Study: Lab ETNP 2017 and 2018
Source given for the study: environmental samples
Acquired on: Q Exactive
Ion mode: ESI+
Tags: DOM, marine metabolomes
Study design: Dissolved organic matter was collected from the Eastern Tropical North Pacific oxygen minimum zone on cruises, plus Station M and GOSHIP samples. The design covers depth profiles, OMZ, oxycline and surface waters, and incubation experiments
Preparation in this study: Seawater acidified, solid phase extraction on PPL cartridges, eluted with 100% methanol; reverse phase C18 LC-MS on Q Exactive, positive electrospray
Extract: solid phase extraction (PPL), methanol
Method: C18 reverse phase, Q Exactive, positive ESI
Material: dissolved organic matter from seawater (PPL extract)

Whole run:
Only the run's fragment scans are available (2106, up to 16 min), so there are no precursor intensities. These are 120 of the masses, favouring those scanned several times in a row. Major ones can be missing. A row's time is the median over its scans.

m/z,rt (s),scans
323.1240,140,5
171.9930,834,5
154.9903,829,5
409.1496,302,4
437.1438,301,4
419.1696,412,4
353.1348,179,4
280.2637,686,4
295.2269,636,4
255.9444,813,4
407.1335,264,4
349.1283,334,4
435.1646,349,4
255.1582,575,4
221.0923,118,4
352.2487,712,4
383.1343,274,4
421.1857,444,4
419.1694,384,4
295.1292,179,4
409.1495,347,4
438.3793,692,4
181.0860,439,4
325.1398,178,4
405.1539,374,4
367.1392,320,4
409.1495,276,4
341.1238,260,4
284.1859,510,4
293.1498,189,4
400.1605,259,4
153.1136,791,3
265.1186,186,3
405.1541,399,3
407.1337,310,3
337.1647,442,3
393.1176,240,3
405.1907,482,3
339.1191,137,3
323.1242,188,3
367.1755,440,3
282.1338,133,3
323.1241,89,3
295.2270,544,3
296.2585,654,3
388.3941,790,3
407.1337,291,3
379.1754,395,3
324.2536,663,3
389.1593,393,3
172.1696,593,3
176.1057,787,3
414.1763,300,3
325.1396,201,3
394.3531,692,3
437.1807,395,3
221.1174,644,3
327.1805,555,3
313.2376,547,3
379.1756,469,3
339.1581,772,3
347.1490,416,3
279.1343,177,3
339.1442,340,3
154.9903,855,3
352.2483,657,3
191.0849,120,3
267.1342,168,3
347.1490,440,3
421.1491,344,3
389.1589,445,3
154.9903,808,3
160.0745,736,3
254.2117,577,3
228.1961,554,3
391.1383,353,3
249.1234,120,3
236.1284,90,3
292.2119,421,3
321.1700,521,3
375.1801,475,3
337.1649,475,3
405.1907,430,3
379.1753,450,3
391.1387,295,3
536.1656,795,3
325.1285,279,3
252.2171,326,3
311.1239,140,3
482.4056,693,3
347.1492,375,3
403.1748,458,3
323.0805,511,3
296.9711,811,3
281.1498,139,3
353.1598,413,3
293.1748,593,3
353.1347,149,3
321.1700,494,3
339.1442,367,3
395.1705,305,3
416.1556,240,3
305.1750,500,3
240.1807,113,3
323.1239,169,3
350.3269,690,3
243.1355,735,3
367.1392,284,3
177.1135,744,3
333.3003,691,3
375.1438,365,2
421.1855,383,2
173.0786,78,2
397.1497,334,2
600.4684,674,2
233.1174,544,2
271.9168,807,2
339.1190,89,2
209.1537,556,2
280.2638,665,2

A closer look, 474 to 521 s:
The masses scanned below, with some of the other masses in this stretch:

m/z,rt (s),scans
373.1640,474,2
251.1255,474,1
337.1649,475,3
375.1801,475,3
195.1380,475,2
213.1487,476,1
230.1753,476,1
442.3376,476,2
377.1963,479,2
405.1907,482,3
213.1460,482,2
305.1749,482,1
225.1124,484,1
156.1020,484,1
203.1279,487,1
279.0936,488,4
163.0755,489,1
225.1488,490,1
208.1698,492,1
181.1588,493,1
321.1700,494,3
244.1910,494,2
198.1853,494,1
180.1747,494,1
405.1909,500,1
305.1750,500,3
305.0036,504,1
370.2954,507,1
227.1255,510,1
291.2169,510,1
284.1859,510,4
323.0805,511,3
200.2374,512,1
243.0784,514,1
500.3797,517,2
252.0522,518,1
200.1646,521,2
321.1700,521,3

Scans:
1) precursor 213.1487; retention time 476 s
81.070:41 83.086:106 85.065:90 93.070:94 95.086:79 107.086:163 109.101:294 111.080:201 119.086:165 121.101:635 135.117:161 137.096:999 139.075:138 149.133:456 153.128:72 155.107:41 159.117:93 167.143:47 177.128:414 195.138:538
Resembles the [M+H]+ spectrum of Loliolide (CC1(C)CC(O)CC2(C)OC(=O)C=C12, m/z 197.1172); the precursor differs by +CH4. Formula C12H20O3, [M+H]+. The scaffold is a hypothesis.
Peak formulas, by exact mass:
- 81.070 C6H9+
- 93.070 C7H9+
- 95.086 C7H11+
- 107.086 C8H11+
- 109.101 C8H13+
- 111.080 C7H11O+
- 119.086 C9H11+
- 121.101 C9H13+ (loss of C3H8O3)
- 135.117 C10H15+ (loss of C2H6O3)
- 137.096 C9H13O+ (loss of C3H8O2)
- 139.075 C8H11O2+ (loss of C4H10O)
- 149.133 C11H17+ (loss of CH2O2 + H2O)
- 153.128 C10H17O+ (loss of C2H4O2)
- 159.117 C12H15+ (loss of 3 H2O)
- 167.143 C11H19O+ (loss of CH2O2)
- 177.128 C12H17O+ (loss of 2 H2O)
- 195.138 C12H19O2+ (loss of H2O)

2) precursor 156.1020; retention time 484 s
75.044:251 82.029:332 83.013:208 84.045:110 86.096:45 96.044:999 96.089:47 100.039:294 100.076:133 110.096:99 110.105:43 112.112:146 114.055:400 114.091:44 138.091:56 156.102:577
Composition C8H14NO2+; not identified further.
Peak formulas, by exact mass:
- 75.044 C3H7O2+ (loss of C5H7N)
- 82.029 C4H4NO+ (loss of C4H10O)
- 83.013 C4H3O2+ (loss of C4H11N)
- 84.045 C4H6NO+ (loss of C4H8O)
- 86.096 C5H12N+ (loss of C3H2O2)
- 96.044 C5H6NO+ (loss of C3H8O)
- 100.039 C4H6NO2+ (loss of C4H8)
- 100.076 C5H10NO+ (loss of C3H4O)
- 110.096 C7H12N+ (loss of CH2O2)
- 112.112 C7H14N+ (loss of CO2)
- 114.055 C5H8NO2+ (loss of C3H6)
- 114.091 C6H12NO+ (loss of C2H2O)
- 138.091 C8H12NO+ (loss of H2O)
- 156.102 C8H14NO2+ precursor

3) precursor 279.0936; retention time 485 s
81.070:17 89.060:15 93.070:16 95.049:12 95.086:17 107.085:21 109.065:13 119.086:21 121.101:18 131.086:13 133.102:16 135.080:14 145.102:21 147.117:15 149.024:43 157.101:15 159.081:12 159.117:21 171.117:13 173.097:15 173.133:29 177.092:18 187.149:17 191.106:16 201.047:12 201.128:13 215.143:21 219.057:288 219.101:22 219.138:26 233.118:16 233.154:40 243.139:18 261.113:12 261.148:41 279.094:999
Composition C18H16OP+; not identified further.

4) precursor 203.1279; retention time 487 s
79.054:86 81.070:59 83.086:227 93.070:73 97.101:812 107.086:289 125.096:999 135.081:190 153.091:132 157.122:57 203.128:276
[M+H]+ of C10H18O4; a weak lead is COC(=O)CCCCCCCC(=O)O or something close to it.
Ranked candidates for C10H18O4 [M+H]+:
- COC(=O)CCCCCCCC(=O)O, p=0.38
- Sebacic acid, O=C(O)CCCCCCCCC(=O)O, p=0.09
- none of these, p=0.53
Peak formulas, by exact mass:
- 79.054 C6H7+
- 81.070 C6H9+
- 83.086 C6H11+
- 93.070 C7H9+
- 97.101 C7H13+
- 107.086 C8H11+
- 125.096 C8H13O+ (loss of C2H6O3)
- 135.081 C9H11O+
- 153.091 C9H13O2+
- 157.122 C9H17O2+ (loss of CH2O2)
- 203.128 C10H19O4+ precursor

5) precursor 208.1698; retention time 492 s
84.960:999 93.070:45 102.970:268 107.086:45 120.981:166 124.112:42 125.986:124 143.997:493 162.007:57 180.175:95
Composition C13H22NO+; not identified further. This ion alone may not settle the call. Much of the strong signal is not assigned to this ion.

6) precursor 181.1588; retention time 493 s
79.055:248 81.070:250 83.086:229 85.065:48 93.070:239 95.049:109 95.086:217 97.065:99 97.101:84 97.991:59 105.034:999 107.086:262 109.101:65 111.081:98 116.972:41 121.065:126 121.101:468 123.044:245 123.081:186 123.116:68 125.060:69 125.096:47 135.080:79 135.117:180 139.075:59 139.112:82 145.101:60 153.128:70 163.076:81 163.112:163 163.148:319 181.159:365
Composition C12H21O+; not identified further.
Peak formulas, by exact mass:
- 79.055 C6H7+
- 81.070 C6H9+
- 83.086 C6H11+ (loss of C6H10O)
- 85.065 C5H9O+ (loss of C7H12)
- 93.070 C7H9+ (loss of C5H12O)
- 95.049 C6H7O+ (loss of C6H14)
- 95.086 C7H11+ (loss of C5H10O)
- 97.065 C6H9O+ (loss of C6H12)
- 97.101 C7H13+ (loss of C5H8O)
- 107.086 C8H11+ (loss of C4H10O)
- 109.101 C8H13+ (loss of C4H8O)
- 111.081 C7H11O+ (loss of C5H10)
- 121.101 C9H13+ (loss of C3H8O)
- 123.081 C8H11O+ (loss of C4H10)
- 123.116 C9H15+ (loss of C3H6O)
- 125.096 C8H13O+ (loss of C4H8)
- 135.117 C10H15+ (loss of C2H6O)
- 139.112 C9H15O+ (loss of C3H6)
- 153.128 C10H17O+ (loss of C2H4)
- 163.148 C12H19+ (loss of H2O)
- 181.159 C12H21O+ precursor

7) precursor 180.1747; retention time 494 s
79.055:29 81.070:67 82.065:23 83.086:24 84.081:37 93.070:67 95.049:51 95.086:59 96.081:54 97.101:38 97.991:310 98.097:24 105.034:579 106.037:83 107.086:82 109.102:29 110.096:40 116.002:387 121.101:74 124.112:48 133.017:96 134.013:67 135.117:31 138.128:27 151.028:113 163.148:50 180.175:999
Tentative composition C12H22N+. This scan alone may not settle the call. Much of the strong signal is not assigned to this ion.

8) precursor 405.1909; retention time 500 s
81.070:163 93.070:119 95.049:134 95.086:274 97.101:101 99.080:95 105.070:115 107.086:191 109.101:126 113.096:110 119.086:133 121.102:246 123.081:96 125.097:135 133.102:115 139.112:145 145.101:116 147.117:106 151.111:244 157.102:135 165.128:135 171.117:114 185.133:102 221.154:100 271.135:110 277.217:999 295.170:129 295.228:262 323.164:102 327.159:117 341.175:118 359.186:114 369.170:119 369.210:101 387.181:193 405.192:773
Likely formula C22H28O7 ([M+H]+, ion C22H29O7+).
Peak formulas, by exact mass:
- 81.070 C6H9+
- 93.070 C7H9+
- 95.049 C6H7O+
- 95.086 C7H11+
- 97.101 C7H13+
- 99.080 C6H11O+
- 105.070 C8H9+
- 107.086 C8H11+
- 109.101 C8H13+
- 113.096 C7H13O+
- 119.086 C9H11+
- 121.102 C9H13+
- 123.081 C8H11O+
- 125.097 C8H13O+
- 133.102 C10H13+
- 139.112 C9H15O+
- 145.101 C11H13+
- 147.117 C11H15+
- 151.111 C10H15O+
- 157.102 C12H13+
- 165.128 C11H17O+
- 171.117 C13H15+
- 185.133 C14H17+
- 221.154 C14H21O2+
- 295.170 C20H23O2+
- 323.164 C21H23O3+
- 327.159 C20H23O4+ (loss of C2H6O3)
- 341.175 C21H25O4+ (loss of CH2O2 + H2O)
- 359.186 C21H27O5+ (loss of CH2O2)
- 369.170 C22H25O5+ (loss of 2 H2O)
- 387.181 C22H27O6+ (loss of H2O)
- 405.192 C22H29O7+ precursor

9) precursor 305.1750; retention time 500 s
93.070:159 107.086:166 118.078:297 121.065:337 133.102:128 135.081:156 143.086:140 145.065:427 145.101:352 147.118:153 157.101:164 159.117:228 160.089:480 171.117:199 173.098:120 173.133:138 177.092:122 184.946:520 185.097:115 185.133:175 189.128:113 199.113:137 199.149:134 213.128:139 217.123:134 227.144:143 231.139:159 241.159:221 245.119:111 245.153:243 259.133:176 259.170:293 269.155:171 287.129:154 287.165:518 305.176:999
Composition C18H25O4+; not identified further.
Peak formulas, by exact mass:
- 93.070 C7H9+
- 107.086 C8H11+
- 118.078 C9H10+•
- 121.065 C8H9O+
- 133.102 C10H13+
- 135.081 C9H11O+
- 143.086 C11H11+
- 145.065 C10H9O+
- 145.101 C11H13+
- 147.118 C11H15+
- 157.101 C12H13+
- 159.117 C12H15+
- 160.089 C11H12O+•
- 171.117 C13H15+
- 173.133 C13H17+
- 177.092 C11H13O2+
- 185.133 C14H17+
- 189.128 C13H17O+
- 199.113 C14H15O+
- 199.149 C15H19+
- 213.128 C15H17O+ (loss of C3H8O3)
- 217.123 C14H17O2+ (loss of C4H8O2)
- 227.144 C16H19O+ (loss of C2H6O3)
- 231.139 C15H19O2+ (loss of C3H6O2)
- 241.159 C17H21O+ (loss of CH2O2 + H2O)
- 245.153 C16H21O2+ (loss of C2H4O2)
- 259.133 C16H19O3+ (loss of C2H6O)
- 259.170 C17H23O2+ (loss of CH2O2)
- 305.176 C18H25O4+ precursor

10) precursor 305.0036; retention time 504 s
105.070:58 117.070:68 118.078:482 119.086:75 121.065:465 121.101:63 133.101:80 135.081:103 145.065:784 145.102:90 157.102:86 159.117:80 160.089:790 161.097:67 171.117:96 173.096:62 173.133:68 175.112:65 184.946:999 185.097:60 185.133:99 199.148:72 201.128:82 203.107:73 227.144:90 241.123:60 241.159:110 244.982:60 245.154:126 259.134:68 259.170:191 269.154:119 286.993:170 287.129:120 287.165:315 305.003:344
Losses from the precursor: H2O to 286.993. No formula scored well. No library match.

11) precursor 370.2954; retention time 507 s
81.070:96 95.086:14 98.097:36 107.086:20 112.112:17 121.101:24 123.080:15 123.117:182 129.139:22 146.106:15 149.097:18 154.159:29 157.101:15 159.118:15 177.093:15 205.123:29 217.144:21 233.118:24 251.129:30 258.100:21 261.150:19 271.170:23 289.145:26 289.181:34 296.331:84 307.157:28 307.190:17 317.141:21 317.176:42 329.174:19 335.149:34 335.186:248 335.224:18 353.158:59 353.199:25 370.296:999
Composition C21H40NO4+; not identified further.

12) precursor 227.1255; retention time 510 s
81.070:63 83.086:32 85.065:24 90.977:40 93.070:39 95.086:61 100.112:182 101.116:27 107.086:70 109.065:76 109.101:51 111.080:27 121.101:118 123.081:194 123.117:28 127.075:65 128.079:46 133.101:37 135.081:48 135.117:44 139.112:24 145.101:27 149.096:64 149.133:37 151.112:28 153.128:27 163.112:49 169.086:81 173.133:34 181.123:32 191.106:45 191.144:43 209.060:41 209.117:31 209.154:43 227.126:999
Tentative composition C10H20NaO4+.
Peak formulas, by exact mass:
- 81.070 C6H9+
- 83.086 C6H11+
- 85.065 C5H9O+
- 93.070 C7H9+
- 95.086 C7H11+
- 107.086 C8H11+
- 109.065 C7H9O+
- 109.101 C8H13+
- 111.080 C7H11O+
- 121.101 C9H13+
- 123.081 C8H11O+
- 123.117 C9H15+
- 127.075 C7H11O2+
- 133.101 C10H13+
- 135.081 C9H11O+
- 135.117 C10H15+
- 139.112 C9H15O+
- 149.096 C10H13O+
- 151.112 C10H15O+
- 153.128 C10H17O+
- 227.126 C10H20NaO4+ precursor

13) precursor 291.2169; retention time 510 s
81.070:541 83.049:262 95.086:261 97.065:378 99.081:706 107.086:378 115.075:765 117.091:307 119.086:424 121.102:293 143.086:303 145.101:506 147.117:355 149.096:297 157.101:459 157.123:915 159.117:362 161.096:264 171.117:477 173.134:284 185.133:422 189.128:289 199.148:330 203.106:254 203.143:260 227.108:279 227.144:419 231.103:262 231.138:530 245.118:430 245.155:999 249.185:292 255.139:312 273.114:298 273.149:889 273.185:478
Tentative composition C15H31O5+. The call may need more than this one scan.
Ranked candidates for C15H30O5 [M+H]+:
- C=CCOCC(C)OCC(C)OCC(C)OCC(C)O, p=0.13
- 2-[2-[2-(2-prop-2-enoxypropoxy)propoxy]propoxy]propan-1-ol, C=CCOC(C)COC(C)COC(C)COC(C)CO, p=0.04
- none of these, p=0.83
Peak formulas, by exact mass:
- 81.070 C6H9+
- 83.049 C5H7O+
- 95.086 C7H11+
- 97.065 C6H9O+
- 99.081 C6H11O+
- 107.086 C8H11+
- 115.075 C6H11O2+
- 117.091 C6H13O2+
- 119.086 C9H11+
- 121.102 C9H13+
- 143.086 C11H11+
- 145.101 C11H13+
- 147.117 C11H15+
- 149.096 C10H13O+
- 157.101 C12H13+
- 157.123 C9H17O2+
- 159.117 C12H15+
- 173.134 C13H17+
- 189.128 C13H17O+
- 203.143 C14H19O+

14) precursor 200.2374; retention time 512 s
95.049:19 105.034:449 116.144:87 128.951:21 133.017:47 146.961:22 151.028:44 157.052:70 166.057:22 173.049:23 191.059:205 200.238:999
Tentative composition C13H30N+. The call may need more than this one scan.

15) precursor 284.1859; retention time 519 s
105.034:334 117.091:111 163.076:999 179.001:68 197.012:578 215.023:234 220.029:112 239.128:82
Likely formula C15H22O4 ([M+NH4]+, ion C15H26NO4+). Much of the strong signal is not assigned to this ion.

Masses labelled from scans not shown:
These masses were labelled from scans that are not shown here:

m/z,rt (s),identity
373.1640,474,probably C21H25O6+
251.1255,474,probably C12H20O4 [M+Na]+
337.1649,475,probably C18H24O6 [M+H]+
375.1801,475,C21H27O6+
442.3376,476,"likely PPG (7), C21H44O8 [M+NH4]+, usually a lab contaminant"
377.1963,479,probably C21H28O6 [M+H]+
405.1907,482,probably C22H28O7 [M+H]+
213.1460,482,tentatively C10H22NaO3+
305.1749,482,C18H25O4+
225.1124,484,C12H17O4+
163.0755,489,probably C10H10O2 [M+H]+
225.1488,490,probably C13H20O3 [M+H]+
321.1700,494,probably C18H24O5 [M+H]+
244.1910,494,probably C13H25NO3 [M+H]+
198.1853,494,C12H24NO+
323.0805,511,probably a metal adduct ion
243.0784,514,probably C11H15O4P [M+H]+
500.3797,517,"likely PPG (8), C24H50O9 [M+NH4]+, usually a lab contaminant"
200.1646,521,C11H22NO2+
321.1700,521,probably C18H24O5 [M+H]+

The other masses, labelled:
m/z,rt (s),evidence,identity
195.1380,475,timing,probably [M+H-H2O]+ of the molecule that gives 213.1487 (C12H20O3)
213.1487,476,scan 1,probably C12H20O3 [M+H]+
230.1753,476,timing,probably [M+NH4]+ of the molecule that gives 213.1487 (C12H20O3)
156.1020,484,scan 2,C8H14NO2+
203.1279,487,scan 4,"tentatively COC(=O)CCCCCCCC(=O)O or an isomer, C10H18O4 [M+H]+"
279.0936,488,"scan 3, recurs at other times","probably C18H16OP+ (perhaps background, or a peak's tail)"
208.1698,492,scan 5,probably C13H22NO+ (the spectrum may be mixed)
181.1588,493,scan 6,C12H21O+
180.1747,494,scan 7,tentatively C12H22N+ (the spectrum may be mixed)
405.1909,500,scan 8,probably C22H28O7 [M+H]+
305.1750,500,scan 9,C18H25O4+
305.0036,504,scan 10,unassigned
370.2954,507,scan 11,probably C21H40NO4+
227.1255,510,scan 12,tentatively C10H20NaO4+
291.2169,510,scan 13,tentatively C15H31O5+
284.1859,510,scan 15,probably C15H22O4 [M+NH4]+ (the spectrum may be mixed)
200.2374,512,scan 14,tentatively C13H30N+
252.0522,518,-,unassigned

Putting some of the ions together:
- At 476 s, 3 masses probably come from one molecule, C12H20O3: 213.1487 [M+H]+, 230.1753 [M+NH4]+ and 195.1380 [M+H-H2O]+.